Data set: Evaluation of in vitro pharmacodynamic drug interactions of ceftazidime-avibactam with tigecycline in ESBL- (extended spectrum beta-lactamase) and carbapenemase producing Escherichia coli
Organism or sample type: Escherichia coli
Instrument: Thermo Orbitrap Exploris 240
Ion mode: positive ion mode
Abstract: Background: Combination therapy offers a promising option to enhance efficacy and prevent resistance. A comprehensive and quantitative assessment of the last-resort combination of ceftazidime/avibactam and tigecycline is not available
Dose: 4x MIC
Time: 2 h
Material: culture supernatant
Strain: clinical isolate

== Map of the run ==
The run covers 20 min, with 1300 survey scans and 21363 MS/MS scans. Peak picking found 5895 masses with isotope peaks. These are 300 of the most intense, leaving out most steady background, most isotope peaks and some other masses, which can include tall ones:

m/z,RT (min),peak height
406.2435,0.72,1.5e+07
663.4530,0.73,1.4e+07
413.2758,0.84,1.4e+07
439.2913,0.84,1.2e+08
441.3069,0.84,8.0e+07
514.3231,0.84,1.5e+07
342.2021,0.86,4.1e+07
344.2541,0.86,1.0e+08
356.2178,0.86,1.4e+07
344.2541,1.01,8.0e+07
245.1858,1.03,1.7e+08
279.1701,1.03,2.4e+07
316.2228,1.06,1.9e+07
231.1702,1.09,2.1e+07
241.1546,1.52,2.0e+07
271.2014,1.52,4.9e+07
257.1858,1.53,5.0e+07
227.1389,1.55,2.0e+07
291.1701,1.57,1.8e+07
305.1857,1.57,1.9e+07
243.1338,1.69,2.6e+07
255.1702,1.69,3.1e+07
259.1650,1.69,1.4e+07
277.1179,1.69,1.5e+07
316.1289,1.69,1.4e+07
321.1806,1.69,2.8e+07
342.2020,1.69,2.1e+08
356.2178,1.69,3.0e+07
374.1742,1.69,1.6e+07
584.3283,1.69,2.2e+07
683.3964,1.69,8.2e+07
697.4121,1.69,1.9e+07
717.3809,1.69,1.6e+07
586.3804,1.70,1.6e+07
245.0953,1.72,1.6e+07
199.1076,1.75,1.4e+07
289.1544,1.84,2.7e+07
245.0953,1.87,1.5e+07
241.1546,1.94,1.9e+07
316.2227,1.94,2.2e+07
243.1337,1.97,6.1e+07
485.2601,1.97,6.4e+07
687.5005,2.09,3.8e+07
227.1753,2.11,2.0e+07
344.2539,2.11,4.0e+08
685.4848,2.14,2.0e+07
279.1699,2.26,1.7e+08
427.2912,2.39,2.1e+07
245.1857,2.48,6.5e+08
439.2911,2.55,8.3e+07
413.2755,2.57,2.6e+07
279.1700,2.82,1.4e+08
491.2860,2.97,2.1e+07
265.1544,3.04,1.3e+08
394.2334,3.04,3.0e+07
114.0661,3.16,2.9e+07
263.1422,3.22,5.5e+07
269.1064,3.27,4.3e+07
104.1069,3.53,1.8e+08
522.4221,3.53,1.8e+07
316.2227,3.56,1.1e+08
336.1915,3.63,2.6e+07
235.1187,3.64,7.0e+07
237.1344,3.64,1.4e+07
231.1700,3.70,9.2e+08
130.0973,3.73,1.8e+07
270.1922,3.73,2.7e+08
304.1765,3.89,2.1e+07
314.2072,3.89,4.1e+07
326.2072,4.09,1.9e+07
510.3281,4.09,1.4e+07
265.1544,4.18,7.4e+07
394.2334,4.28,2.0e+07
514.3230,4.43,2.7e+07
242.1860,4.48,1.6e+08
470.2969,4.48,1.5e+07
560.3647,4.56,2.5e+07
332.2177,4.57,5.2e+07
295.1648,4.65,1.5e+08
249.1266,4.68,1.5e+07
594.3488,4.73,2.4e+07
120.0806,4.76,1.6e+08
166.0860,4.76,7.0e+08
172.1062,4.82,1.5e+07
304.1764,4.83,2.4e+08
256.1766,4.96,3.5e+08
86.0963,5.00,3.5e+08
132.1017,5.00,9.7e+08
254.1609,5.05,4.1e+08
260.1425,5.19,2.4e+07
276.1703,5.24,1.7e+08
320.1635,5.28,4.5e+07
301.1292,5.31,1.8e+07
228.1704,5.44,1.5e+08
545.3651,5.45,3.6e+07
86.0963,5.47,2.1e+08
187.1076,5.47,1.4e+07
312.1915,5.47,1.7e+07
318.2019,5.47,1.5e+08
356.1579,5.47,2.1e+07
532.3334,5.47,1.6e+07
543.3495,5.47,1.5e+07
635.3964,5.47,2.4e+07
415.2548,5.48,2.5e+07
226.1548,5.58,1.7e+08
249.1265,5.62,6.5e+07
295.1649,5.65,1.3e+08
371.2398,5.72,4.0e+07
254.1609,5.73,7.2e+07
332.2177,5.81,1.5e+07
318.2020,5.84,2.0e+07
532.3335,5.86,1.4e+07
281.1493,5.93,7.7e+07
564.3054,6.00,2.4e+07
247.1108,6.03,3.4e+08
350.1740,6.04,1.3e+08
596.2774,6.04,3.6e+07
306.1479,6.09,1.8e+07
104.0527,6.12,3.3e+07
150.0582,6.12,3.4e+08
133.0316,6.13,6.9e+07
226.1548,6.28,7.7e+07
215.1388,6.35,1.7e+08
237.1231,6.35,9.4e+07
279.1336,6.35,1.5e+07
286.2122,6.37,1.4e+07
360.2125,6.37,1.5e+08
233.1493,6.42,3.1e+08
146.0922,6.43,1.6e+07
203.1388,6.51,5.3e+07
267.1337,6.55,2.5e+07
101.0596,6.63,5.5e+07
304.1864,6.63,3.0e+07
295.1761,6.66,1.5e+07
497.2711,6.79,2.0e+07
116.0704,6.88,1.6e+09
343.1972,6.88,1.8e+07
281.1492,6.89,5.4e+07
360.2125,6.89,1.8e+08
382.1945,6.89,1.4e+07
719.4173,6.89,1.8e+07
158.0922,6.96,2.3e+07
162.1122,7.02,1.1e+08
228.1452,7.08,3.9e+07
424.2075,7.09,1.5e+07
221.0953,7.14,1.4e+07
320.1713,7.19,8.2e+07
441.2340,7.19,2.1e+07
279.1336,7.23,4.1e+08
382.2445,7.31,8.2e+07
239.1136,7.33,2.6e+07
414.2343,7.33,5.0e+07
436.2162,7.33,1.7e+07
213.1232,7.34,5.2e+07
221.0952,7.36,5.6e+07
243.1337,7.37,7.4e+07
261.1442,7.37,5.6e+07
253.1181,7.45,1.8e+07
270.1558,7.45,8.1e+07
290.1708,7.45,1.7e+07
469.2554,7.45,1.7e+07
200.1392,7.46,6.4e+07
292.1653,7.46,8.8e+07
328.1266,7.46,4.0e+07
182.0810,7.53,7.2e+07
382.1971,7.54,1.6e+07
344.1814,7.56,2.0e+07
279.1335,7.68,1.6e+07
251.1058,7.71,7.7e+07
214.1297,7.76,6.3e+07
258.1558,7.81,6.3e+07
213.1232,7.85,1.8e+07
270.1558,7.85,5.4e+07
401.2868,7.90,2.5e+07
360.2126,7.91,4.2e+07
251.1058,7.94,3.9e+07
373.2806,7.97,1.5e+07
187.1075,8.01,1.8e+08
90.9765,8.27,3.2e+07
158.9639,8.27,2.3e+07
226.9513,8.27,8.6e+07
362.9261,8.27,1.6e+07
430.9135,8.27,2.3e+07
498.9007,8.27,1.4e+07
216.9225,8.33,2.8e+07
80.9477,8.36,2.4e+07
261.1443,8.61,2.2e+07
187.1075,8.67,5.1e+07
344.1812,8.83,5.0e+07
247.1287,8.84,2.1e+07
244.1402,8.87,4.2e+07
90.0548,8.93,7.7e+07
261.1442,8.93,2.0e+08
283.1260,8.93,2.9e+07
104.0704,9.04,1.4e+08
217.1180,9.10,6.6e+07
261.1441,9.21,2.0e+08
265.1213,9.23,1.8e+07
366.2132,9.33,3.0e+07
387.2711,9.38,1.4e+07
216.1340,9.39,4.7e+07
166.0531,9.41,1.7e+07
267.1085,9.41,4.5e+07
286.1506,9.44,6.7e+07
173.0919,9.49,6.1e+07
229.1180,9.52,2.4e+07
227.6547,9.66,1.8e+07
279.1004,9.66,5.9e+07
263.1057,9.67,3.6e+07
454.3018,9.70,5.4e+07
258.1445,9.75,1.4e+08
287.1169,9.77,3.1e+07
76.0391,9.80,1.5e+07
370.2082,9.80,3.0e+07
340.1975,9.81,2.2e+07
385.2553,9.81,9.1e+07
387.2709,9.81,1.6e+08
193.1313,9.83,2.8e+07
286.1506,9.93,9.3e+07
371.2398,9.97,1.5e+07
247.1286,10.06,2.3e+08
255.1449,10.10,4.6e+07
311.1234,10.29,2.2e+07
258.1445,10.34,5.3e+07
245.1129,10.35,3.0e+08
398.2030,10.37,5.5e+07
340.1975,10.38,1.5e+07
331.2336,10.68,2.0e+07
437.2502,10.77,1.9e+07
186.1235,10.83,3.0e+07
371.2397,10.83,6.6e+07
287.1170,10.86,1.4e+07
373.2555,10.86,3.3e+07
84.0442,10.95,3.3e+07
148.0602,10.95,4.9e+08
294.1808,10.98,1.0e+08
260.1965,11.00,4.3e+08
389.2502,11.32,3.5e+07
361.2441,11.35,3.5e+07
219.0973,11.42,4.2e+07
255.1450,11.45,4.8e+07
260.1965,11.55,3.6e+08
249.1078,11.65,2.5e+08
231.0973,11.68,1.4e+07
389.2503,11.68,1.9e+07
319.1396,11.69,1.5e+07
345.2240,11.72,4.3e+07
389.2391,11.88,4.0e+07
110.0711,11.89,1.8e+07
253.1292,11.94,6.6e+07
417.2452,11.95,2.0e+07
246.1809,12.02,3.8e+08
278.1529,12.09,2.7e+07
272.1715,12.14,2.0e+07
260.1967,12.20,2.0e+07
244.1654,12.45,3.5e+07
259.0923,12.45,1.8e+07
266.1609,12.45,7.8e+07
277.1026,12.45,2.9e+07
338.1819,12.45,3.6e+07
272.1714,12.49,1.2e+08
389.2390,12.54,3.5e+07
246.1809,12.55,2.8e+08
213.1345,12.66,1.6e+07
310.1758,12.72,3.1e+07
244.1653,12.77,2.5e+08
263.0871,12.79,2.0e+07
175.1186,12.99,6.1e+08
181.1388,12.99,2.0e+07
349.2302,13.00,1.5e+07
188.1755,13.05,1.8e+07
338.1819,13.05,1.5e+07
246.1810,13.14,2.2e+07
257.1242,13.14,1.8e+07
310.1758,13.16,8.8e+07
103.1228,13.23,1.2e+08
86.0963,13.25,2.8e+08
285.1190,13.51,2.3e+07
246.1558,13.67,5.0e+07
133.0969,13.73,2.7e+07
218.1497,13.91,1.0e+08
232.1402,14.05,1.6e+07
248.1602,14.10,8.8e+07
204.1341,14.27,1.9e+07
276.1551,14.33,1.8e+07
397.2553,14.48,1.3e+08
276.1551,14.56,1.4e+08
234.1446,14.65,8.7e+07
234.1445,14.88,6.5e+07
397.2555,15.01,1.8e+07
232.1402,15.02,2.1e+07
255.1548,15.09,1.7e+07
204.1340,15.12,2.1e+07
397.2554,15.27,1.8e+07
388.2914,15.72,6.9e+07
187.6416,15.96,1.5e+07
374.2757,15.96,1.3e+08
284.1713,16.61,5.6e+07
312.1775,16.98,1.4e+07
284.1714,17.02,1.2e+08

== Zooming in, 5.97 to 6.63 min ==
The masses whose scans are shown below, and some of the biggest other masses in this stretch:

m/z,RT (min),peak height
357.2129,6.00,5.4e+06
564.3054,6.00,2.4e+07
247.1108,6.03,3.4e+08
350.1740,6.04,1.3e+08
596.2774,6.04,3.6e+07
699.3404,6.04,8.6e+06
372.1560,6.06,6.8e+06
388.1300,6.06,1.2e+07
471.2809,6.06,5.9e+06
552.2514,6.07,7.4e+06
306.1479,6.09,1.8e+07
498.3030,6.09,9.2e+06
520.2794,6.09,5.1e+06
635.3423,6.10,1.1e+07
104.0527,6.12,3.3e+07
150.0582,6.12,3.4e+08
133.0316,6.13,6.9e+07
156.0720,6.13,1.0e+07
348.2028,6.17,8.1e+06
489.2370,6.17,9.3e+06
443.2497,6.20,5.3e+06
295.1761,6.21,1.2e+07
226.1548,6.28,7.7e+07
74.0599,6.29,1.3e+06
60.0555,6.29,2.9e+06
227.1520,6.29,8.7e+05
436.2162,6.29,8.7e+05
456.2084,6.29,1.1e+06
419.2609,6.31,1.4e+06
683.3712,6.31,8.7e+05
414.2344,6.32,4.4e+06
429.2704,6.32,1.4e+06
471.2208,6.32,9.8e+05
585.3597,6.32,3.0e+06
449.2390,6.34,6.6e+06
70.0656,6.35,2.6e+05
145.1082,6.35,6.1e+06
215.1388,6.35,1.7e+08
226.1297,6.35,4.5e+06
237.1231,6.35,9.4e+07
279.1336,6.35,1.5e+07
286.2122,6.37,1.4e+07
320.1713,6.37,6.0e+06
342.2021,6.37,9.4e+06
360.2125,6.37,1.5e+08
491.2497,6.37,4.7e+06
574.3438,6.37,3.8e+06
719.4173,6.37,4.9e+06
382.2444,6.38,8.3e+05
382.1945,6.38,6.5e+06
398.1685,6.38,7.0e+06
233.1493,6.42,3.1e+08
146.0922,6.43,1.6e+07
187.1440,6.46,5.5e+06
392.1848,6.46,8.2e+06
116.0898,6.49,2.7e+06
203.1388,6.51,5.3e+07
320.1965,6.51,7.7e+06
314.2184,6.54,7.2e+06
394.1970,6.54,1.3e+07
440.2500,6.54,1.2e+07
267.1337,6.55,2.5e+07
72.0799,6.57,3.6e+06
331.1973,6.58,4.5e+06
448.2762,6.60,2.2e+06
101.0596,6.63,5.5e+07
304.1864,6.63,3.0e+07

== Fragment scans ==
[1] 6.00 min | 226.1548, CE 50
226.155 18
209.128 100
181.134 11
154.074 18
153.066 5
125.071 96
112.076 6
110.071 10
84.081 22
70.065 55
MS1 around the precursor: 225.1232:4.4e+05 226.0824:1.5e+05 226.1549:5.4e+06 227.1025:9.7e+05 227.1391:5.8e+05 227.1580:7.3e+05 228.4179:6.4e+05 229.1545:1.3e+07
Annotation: Composition C11H20N3O2+; not identified further. Likely class: Carboxylic acids and derivatives.

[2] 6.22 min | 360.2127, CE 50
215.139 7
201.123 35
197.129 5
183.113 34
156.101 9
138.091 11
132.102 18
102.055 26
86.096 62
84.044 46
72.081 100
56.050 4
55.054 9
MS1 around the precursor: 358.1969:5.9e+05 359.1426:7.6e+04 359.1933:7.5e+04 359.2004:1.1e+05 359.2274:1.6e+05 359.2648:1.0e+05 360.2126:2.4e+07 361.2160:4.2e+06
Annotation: Tentatively Glu-Val-Leu, CC(C)CC(NC(=O)C(NC(=O)C(N)CCC(=O)O)C(C)C)C(=O)O or a related isomer (C16H29N3O6, [M+H]+). Likely class: Polypeptides.

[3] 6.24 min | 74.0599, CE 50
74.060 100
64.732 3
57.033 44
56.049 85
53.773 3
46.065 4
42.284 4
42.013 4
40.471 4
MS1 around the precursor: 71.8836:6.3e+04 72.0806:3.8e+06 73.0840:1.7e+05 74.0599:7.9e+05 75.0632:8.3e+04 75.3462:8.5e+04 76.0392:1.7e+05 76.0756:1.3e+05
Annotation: Precursor loses NH3 to 57.033, H2O to 56.049. Composition C3H8NO+; not identified further. May be an in-source fragment.

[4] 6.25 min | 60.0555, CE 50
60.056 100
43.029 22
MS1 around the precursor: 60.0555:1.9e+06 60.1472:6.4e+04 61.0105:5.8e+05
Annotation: Precursor loses NH3 to 43.029. Composition CH6N3+; not identified further. Likely class: Organonitrogen compounds. May be an in-source fragment.

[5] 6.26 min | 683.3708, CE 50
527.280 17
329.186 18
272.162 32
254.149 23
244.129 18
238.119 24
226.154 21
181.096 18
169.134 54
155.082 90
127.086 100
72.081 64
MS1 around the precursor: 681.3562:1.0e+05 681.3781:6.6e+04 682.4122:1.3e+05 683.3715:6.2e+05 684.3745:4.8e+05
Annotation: Low-mass fragments fit 169.134 C9H17N2O+, 155.082 C7H11N2O2+, 127.086 C6H11N2O+, 72.081 C4H10N+.

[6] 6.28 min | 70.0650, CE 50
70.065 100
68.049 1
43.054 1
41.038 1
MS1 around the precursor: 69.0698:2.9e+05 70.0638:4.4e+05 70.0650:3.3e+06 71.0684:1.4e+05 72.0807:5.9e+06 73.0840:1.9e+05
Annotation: Precursor loses HCN to 43.054. Composition C4H8N+; not identified further. May be an in-source fragment.

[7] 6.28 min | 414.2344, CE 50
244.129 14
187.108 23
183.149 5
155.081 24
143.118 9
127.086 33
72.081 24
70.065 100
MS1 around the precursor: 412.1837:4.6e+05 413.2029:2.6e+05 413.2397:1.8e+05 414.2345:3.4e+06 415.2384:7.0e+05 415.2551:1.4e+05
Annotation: Tentatively CC(N)C(=O)NC(C(=O)NCC(=O)N1CCCC1C(=O)NC(C)C(=O)O)C(C)C or a related isomer (C18H31N5O6, [M+H]+). Likely class: Polypeptides.
Possible structures for C18H31N5O6 [M+H]+ (probability): CC(N)C(=O)NC(C(=O)NCC(=O)N1CCCC1C(=O)NC(C)C(=O)O)C(C)C 0.39 | CC(NC(=O)C1CCCN1C(=O)CNC(=O)C(C)NC(=O)C(N)C(C)C)C(=O)O (in silico) 0.03 | other 0.58

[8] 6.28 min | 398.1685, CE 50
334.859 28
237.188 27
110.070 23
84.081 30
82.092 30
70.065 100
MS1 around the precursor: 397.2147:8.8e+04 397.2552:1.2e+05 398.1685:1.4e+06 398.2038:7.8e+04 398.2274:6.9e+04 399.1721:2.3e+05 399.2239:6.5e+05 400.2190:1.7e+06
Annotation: Comes out with scan 2, and the two masses fit one molecule, C16H29N3O6, as [M+H]+ there and [M+K]+ here. Tentatively Glu-Val-Leu, CC(C)CC(NC(=O)C(NC(=O)C(N)CCC(=O)O)C(C)C)C(=O)O or a related isomer (C16H29N3O6, [M+K]+). This ion alone may not settle the call.

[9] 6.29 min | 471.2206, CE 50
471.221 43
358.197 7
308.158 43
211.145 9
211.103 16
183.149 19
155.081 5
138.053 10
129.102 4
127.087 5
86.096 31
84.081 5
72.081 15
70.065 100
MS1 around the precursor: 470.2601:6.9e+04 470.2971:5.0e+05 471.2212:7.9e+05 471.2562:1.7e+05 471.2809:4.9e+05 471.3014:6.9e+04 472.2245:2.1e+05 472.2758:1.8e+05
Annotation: C22H32N4NaO6+; most likely C22H32N4O6 as [M+Na]+. No structure assigned. Likely class: Polypeptides.

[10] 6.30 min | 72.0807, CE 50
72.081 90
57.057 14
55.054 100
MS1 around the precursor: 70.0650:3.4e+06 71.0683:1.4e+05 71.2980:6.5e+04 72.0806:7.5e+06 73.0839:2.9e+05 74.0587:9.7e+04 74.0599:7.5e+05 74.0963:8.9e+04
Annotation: Precursor loses NH3 to 55.054. Composition C4H10N+; not identified further.

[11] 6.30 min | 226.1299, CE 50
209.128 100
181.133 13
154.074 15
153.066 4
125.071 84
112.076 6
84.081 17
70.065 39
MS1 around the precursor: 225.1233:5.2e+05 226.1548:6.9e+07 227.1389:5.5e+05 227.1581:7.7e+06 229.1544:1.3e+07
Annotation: Low-mass fragments fit 125.071 C6H9N2O+, 84.081 C5H10N+, 70.065 C4H8N+. The spectrum may be mixed.

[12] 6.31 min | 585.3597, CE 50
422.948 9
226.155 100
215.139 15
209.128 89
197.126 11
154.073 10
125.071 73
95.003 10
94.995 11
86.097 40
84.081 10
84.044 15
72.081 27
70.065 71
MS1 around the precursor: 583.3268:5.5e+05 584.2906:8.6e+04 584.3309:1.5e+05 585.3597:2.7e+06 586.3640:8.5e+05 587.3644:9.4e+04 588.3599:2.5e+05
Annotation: Low-mass fragments fit 125.071 C6H9N2O+, 86.097 C5H12N+, 84.044 C4H6NO+, 72.081 C4H10N+, 70.065 C4H8N+. Formula candidates: C27H49N6O8+, score 0.58. Top candidate: [M+H]+ of C27H48N6O8.

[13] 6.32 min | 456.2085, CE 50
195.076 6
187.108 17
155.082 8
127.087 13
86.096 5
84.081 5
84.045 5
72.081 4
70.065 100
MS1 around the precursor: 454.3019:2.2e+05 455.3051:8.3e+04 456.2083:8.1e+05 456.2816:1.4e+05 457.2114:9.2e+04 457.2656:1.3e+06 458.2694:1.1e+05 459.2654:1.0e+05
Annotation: Tentative composition C19H30N5O8+.

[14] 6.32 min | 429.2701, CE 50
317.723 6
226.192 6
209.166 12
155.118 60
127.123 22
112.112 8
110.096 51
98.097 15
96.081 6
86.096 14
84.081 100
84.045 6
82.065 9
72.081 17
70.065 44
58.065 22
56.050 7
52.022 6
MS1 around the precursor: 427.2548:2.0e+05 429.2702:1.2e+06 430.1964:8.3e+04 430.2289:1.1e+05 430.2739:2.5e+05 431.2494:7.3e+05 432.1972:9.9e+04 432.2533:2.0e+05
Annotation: Tentatively H-Pro-Val-OH, CC(C)C(NC(=O)C1CCCN1)C(=O)O or a related isomer (C10H18N2O3, [2M+H]+). Likely class: Carboxylic acids and derivatives. This ion alone may not settle the call.

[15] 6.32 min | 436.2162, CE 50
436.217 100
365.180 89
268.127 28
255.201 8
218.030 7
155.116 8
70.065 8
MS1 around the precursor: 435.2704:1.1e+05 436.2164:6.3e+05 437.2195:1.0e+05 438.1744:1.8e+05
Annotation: Appears at about the same time as scan 7, and together they fit one molecule, C18H31N5O6, as [M+H]+ there and [M+Na]+ here. That would make the ion C18H31N5NaO6+.

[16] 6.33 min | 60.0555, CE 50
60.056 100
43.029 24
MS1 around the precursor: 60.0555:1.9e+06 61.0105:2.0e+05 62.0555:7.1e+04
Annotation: Precursor loses NH3 to 43.029. Tentatively Guanidine, N=C(N)N or a related isomer (CH5N3, [M+H]+). Likely class: Organonitrogen compounds.
Possible structures for CH5N3 [M+H]+ (probability): Guanidine, N=C(N)N 0.46 | other 0.54

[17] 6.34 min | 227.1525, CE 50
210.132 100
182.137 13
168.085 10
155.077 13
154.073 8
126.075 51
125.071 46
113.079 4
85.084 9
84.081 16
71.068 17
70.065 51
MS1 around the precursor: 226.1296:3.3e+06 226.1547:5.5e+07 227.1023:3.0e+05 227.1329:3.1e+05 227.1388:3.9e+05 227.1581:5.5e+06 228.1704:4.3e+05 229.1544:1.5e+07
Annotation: Low-mass fragments fit 84.081 C5H10N+, 70.065 C4H8N+. The spectrum may be mixed.

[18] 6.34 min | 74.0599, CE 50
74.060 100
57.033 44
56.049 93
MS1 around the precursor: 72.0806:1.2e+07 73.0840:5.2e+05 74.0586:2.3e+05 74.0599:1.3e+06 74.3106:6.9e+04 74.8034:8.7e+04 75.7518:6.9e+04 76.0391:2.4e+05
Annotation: Precursor loses NH3 to 57.033, H2O to 56.049. Composition C3H8NO+; not identified further. May be an in-source fragment.

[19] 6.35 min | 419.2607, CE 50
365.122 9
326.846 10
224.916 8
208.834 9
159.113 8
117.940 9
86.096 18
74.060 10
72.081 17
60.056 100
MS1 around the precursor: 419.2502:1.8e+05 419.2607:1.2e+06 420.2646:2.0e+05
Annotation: Low-mass fragments fit 159.113 C7H15N2O2+, 86.096 C5H12N+, 74.060 C3H8NO+, 72.081 C4H10N+. Formula candidates: C17H35N6O6+, score 0.90. Top candidate: [M+H]+ of C17H34N6O6.

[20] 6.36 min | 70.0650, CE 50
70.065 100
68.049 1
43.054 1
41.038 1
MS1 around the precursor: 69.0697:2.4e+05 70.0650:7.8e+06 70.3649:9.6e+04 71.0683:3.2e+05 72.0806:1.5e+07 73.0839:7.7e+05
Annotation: Appears at about the same time as scan 7, which has this ion among its fragments, so it may be a piece formed before the scan. Without that clue: Precursor loses HCN to 43.054. Composition C4H8N+; not identified further.

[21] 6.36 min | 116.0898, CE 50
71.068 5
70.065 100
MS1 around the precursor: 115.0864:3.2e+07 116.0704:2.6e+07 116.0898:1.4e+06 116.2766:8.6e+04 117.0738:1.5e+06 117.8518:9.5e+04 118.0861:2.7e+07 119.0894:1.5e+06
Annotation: Composition C5H11N2O+; not identified further. Likely class: Carboxylic acids and derivatives. What was isolated is the M+1 isotope of that ion. The spectrum may be mixed.

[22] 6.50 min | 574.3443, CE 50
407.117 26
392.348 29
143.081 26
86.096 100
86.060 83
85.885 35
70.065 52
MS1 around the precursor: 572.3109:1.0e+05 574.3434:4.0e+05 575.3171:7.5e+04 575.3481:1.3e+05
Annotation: Tentative composition C26H48N5O9+. This ion alone may not settle the call.

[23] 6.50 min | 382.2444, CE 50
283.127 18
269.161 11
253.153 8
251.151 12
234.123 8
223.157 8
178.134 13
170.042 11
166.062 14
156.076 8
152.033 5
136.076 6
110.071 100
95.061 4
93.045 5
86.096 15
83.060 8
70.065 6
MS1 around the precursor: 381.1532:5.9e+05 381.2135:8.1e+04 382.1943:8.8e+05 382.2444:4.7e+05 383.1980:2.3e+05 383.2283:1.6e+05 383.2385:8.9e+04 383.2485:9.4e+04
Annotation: C18H32N5O4+; most likely C18H31N5O4 as [M+H]+. No structure assigned. Likely class: Polypeptides. The spectrum may be mixed.
Possible structures for C18H31N5O4 [M+H]+ (probability): CC(C)CC(N)C(=O)NC(Cc1cnc[nH]1)C(=O)NC(CC(C)C)C(=O)O 0.15 | CCC(C)C(NC(=O)C(Cc1cnc[nH]1)NC(=O)C(N)CC(C)C)C(=O)O 0.09 | CCC(C)C(N)C(=O)NC(Cc1cnc[nH]1)C(=O)NC(CC(C)C)C(=O)O 0.05 | CCC(C)C(N)C(=O)NC(Cc1cnc[nH]1)C(=O)NC(C(=O)O)C(C)CC 0.04 | other 0.67

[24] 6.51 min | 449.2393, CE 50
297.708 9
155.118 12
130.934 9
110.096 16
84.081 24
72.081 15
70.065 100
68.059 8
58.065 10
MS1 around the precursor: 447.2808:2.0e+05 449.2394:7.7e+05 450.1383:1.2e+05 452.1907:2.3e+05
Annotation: This mass peaks at the same time as that of scan 9, and together they fit one molecule, C22H32N4O6, as [M+Na]+ there and [M+H]+ here. That would make the ion C22H33N4O6+.

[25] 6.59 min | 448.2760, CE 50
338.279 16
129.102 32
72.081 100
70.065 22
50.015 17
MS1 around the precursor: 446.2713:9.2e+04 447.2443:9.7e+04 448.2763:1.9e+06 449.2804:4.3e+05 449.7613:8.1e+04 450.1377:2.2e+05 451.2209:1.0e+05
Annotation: Composition C19H38N5O7+; not identified further. This ion alone may not settle the call.

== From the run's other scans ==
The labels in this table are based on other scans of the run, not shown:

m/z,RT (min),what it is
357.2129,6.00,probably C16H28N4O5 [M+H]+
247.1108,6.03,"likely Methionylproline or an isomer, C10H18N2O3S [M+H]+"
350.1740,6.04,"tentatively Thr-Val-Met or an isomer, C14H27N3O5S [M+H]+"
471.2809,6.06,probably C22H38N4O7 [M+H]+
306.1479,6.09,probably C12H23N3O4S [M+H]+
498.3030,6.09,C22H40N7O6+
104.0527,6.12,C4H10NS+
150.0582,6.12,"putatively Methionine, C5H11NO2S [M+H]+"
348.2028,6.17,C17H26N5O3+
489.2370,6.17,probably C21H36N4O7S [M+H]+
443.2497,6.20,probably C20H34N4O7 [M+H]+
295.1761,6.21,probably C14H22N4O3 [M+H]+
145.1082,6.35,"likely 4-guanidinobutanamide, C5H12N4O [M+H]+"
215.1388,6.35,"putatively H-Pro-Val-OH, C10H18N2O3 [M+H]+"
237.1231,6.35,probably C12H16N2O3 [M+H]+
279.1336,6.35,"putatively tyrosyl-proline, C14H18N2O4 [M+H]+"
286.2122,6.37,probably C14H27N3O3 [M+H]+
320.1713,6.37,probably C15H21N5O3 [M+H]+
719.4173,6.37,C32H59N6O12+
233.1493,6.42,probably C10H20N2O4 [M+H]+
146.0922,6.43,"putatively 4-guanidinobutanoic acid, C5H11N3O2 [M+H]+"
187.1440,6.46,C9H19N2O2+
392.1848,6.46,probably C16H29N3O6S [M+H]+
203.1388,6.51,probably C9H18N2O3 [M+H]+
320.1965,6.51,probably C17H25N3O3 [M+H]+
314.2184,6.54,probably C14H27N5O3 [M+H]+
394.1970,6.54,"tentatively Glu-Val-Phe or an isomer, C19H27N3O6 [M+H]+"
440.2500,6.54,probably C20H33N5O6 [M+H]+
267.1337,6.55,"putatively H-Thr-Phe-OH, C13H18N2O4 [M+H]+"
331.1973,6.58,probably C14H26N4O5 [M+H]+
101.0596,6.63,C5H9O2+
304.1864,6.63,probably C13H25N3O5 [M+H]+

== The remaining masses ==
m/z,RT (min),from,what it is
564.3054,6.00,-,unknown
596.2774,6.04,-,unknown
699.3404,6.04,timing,probably [2M+H]+ of the molecule that gives 350.1740 (tentatively Thr-Val-Met or an isomer)
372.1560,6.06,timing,probably [M+Na]+ of the molecule that gives 350.1740 (tentatively Thr-Val-Met or an isomer)
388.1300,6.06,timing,probably [M+K]+ of the molecule that gives 350.1740 (tentatively Thr-Val-Met or an isomer)
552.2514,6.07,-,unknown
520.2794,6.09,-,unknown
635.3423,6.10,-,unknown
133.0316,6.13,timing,probably [M+H-NH3]+ of the molecule that gives 150.0582 (putatively Methionine)
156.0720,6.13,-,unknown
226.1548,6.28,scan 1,C11H20N3O2+
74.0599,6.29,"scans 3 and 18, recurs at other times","C3H8NO+ (perhaps background, or a peak's tail)"
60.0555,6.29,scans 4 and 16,"tentatively Guanidine or an isomer, CH5N3 [M+H]+"
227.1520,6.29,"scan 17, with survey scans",probably an isotope peak of 226.1548
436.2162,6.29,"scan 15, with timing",probably [M+Na]+ of the molecule that gives 414.2344 (C18H31N5O6)
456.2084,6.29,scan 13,tentatively C19H30N5O8+
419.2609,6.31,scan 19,unknown
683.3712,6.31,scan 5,unknown
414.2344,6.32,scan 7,"tentatively CC(N)C(=O)NC(C(=O)NCC(=O)N1CCCC1C(=O)NC(C)C(=O)O)C(C)C or an isomer, C18H31N5O6 [M+H]+"
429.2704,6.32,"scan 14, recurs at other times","tentatively H-Pro-Val-OH or an isomer, C10H18N2O3 [2M+H]+ (perhaps background, or a peak's tail)"
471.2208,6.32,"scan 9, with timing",probably [M+Na]+ of the molecule that gives 449.2390 (C22H32N4O6)
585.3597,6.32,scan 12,unknown
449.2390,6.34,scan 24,probably C22H32N4O6 [M+H]+
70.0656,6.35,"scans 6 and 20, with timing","C4H8N+, probably an in-source fragment of the molecule that gives 414.2344 (C18H31N5O6)"
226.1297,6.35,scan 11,unknown
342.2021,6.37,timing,probably [M+H-H2O]+ of the molecule that gives 360.2125 (tentatively Glu-Val-Leu or an isomer)
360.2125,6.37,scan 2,"tentatively Glu-Val-Leu or an isomer, C16H29N3O6 [M+H]+"
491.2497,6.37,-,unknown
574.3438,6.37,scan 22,tentatively C26H48N5O9+
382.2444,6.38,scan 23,probably C18H31N5O4 [M+H]+ (the spectrum may be mixed)
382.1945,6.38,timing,probably [M+Na]+ of the molecule that gives 360.2125 (tentatively Glu-Val-Leu or an isomer)
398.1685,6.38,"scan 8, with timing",probably [M+K]+ of the molecule that gives 360.2125 (tentatively Glu-Val-Leu or an isomer)
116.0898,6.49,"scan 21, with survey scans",probably an isotope peak of 115.0864
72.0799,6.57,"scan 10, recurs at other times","C4H10N+ (perhaps background, or a peak's tail)"
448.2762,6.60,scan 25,probably C19H38N5O7+

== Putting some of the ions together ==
- At 6.04 min, 4 masses probably come from one molecule, tentatively Thr-Val-Met or an isomer (C14H27N3O5S): 350.1740 [M+H]+, 372.1560 [M+Na]+, 388.1300 [M+K]+ and 699.3404 [2M+H]+.
- At 6.12 min, 2 masses probably come from one molecule, putatively Methionine (C5H11NO2S): 150.0582 [M+H]+ and 133.0316 [M+H-NH3]+.
- At 6.32 min, 3 masses probably come from one molecule, tentatively CC(N)C(=O)NC(C(=O)NCC(=O)N1CCCC1C(=O)NC(C)C(=O)O)C(C)C or an isomer (C18H31N5O6): 414.2344 [M+H]+, 436.2162 [M+Na]+ and 70.0656 fragment.
- At 6.34 min, 2 masses probably come from one molecule, C22H32N4O6: 449.2390 [M+H]+ and 471.2208 [M+Na]+.
- At 6.37 min, 4 masses probably come from one molecule, tentatively Glu-Val-Leu or an isomer (C16H29N3O6): 360.2125 [M+H]+, 382.1945 [M+Na]+, 398.1685 [M+K]+ and 342.2021 [M+H-H2O]+.